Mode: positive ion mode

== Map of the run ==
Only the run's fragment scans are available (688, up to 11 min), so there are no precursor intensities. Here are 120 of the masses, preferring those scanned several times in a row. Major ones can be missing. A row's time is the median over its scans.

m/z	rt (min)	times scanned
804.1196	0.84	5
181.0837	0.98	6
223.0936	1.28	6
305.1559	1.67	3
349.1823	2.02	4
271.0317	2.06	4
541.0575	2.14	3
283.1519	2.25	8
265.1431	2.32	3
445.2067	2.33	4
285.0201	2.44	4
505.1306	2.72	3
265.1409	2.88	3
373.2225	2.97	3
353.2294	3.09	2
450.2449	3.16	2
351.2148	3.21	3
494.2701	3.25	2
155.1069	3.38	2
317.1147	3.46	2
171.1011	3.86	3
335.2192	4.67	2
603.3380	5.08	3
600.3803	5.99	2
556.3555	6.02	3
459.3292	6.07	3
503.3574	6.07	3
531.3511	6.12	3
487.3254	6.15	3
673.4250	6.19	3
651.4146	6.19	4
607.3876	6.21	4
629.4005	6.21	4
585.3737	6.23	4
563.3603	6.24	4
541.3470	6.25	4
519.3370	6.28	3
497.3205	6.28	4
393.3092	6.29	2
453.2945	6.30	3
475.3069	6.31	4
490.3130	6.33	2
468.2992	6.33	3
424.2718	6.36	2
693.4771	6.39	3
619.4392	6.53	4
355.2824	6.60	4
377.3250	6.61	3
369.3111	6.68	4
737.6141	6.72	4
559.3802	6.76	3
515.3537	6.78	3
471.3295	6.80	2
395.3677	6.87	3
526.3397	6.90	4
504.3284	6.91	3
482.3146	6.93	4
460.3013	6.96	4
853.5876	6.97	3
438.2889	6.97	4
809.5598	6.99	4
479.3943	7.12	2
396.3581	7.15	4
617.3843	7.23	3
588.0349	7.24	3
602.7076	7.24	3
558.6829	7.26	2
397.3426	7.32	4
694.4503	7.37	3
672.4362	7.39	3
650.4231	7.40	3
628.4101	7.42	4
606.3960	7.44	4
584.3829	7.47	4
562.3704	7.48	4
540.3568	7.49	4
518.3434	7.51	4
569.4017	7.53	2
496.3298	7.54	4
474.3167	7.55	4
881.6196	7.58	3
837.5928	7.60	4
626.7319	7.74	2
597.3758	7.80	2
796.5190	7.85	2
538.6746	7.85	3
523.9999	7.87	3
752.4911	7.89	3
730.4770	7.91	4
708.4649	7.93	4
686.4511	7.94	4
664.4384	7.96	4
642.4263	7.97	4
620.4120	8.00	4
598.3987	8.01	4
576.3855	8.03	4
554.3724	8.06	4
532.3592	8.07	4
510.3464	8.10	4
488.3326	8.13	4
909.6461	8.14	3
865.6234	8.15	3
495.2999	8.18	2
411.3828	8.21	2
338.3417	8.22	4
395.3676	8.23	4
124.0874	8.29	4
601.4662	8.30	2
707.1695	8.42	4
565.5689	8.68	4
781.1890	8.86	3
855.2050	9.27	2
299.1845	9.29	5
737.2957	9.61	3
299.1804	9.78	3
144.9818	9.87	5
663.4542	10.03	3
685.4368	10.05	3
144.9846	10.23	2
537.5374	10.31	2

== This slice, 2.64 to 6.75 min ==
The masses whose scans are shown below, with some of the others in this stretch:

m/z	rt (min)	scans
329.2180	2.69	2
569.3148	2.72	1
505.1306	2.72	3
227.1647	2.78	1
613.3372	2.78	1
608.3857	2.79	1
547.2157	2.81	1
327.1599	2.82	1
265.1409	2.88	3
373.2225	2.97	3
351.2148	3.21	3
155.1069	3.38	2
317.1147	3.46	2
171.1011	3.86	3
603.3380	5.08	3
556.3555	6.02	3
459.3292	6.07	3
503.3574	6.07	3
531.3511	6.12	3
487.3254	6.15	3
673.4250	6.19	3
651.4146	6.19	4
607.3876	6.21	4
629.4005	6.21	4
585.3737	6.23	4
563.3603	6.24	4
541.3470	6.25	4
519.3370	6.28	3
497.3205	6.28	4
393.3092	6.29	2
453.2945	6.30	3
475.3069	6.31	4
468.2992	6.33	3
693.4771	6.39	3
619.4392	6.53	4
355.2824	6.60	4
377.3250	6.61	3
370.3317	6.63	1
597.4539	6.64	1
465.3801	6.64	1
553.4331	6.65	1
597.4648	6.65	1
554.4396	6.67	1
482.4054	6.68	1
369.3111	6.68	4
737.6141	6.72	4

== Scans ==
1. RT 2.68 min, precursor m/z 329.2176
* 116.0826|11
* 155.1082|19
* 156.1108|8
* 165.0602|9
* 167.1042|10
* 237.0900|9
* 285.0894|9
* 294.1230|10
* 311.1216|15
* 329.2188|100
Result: Composition C15H29N4O4+; not identified further. A better scan would help confirm this.

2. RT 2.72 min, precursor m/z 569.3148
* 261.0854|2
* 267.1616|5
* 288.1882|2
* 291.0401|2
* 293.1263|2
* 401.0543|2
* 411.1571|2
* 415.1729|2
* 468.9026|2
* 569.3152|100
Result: Tentative composition C24H50NaO13+. This ion alone may not settle the call.

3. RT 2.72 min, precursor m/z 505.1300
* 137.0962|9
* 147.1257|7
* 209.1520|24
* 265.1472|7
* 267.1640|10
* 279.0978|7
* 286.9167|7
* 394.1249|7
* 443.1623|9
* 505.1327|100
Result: Tentative composition C22H26NaO12+. A better scan would help confirm this.

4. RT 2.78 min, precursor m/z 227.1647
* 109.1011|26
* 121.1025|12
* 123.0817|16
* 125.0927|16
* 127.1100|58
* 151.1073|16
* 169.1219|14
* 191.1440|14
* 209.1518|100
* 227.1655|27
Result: Ion C13H23O3+, likely [M+H]+ of C13H22O3; structure open.

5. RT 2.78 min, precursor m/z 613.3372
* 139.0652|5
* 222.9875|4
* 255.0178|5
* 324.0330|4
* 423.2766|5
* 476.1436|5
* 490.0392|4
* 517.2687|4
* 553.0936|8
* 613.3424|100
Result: Tentative composition C26H54NaO14+. This ion alone may not settle the call.

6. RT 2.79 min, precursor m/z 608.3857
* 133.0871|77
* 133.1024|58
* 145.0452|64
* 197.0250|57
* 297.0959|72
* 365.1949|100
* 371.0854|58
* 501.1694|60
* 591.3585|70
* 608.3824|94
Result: Composition C26H58NO14+; not identified further. A better scan would help confirm this. Some main peaks are unassigned, so the spectrum may be mixed.

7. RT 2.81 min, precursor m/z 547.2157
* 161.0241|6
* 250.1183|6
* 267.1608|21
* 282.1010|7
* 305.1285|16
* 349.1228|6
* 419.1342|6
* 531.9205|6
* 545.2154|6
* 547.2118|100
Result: Tentative composition C26H36NaO11+. A better scan would help confirm this.

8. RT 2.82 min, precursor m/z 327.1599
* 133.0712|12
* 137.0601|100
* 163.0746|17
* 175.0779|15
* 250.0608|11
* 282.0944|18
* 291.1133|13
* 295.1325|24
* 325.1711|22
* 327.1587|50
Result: Tentative composition C20H23O4+. (p = 0.66).
Ranked candidates for C20H26O6 [M+H-2H2O]+:
  Secoisolariciresinol, COc1cc(CC(CO)C(CO)Cc2ccc(O)c(OC)c2)ccc1O (0.11)
  not listed (0.89)
Peaks:
  327.1587 = precursor
  295.1325 = C19H19O3+
  163.0746 = C10H11O2+
  137.0601 = C8H9O2+

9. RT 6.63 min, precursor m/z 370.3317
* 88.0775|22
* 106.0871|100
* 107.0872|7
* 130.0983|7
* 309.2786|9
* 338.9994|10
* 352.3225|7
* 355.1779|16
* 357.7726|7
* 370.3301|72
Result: Composition C22H44NO3+; not identified further.

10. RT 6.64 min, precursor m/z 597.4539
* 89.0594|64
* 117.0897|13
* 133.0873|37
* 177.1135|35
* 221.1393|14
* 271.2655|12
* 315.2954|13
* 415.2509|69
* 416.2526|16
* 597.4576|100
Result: Tentative composition C31H65O10+. A better scan would help confirm this.

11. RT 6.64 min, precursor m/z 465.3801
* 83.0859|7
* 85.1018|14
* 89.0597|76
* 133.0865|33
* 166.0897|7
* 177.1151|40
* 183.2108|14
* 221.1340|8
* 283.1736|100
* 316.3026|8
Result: Ion C25H53O7+, likely [M+H]+ of C25H52O7; structure open. (p = 0.87). Likely class: Organooxygen compounds. A better scan would help confirm this.
Peaks:
  283.1736 = C12H27O7+
  183.2108 = C13H27+
  85.1018 = C6H13+
  83.0859 = C6H11+

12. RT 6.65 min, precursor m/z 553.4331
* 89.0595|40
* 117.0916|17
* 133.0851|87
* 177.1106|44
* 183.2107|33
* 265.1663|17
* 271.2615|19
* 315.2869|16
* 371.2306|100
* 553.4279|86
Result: Tentative composition C29H61O9+. A better scan would help confirm this.

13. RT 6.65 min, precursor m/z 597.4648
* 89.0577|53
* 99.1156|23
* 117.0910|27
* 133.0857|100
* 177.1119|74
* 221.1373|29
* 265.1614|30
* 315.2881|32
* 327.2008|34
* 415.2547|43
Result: Fragments with one fitting formula: 133.0857 C6H13O3+, 117.0910 C6H13O2+. Commonly read as 133.0857 (polyethylene glycol unit), though other structures fit. No confident formula. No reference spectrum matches.

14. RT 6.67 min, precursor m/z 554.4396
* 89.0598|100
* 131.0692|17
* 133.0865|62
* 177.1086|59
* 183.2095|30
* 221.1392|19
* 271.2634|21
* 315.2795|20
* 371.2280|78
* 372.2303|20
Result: Fragments with one fitting formula: 89.0598 C4H9O2+. Commonly read as 89.0598 (polyethylene glycol unit), though other structures fit. No confident formula. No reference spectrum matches.

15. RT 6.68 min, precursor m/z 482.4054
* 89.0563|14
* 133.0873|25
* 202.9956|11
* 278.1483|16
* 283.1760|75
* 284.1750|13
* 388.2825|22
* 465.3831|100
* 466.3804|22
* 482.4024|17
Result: Comes out with scan 11, and together they fit one molecule, C25H52O7, as [M+H]+ there and [M+NH4]+ here. That would make the ion C25H56NO7+.

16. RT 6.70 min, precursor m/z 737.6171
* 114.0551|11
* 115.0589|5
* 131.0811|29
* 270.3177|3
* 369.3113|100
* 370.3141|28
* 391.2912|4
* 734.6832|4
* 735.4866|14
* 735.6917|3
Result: Tentative composition C42H81N4O6+. (p = 0.87).
Peaks:
  391.2912 = C18H39N4O5+
  369.3113 = C21H41N2O3+
  131.0811 = C5H11N2O2+
  114.0551 = C5H8NO2+

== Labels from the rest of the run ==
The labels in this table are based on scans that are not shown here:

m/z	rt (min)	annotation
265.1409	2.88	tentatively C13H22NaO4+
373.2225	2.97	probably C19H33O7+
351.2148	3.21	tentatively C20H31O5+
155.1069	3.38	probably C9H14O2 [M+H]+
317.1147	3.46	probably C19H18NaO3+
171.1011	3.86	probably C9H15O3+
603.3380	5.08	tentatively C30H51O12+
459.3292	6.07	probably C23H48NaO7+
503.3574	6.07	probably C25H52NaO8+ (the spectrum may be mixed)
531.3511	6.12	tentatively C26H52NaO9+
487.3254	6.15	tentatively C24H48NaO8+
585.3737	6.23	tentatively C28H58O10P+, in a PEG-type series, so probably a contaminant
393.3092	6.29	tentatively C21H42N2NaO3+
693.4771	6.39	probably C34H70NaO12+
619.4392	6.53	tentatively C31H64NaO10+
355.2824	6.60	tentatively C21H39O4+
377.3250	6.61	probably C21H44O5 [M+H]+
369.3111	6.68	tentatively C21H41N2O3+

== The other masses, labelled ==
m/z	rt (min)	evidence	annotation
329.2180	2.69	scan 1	probably C15H29N4O4+
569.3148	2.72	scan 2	tentatively C24H50NaO13+
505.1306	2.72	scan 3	tentatively C22H26NaO12+
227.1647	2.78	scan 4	probably C13H22O3 [M+H]+
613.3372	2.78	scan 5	tentatively C26H54NaO14+
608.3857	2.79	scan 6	probably C26H58NO14+ (the spectrum may be mixed)
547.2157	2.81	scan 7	tentatively C26H36NaO11+
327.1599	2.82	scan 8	tentatively C20H23O4+
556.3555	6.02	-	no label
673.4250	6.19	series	probably an ethoxylated polymer, one of a series 44.026 Da apart in neutral mass
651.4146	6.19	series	probably an ethoxylated polymer, one of a series 44.026 Da apart in neutral mass
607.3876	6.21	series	probably an ethoxylated polymer, one of a series 44.026 Da apart in neutral mass
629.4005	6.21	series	probably an ethoxylated polymer, one of a series 44.026 Da apart in neutral mass
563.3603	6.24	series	probably an ethoxylated polymer, one of a series 44.026 Da apart in neutral mass
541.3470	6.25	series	probably an ethoxylated polymer, one of a series 44.026 Da apart in neutral mass
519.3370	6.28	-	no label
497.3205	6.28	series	probably an ethoxylated polymer, one of a series 44.026 Da apart in neutral mass
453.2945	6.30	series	probably an ethoxylated polymer, one of a series 44.026 Da apart in neutral mass
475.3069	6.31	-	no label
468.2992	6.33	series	probably an ethoxylated polymer, one of a series 44.026 Da apart in neutral mass
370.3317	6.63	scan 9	probably C22H44NO3+
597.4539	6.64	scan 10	tentatively C31H65O10+
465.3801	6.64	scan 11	probably C25H52O7 [M+H]+
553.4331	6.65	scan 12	tentatively C29H61O9+
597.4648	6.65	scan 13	no label
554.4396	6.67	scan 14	no label
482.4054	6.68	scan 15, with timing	probably [M+NH4]+ of the molecule that gives 465.3801 (C25H52O7)
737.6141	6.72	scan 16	tentatively C42H81N4O6+

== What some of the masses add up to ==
- At 6.64 min, 2 masses probably come from one molecule, C25H52O7: 465.3801 [M+H]+ and 482.4054 [M+NH4]+.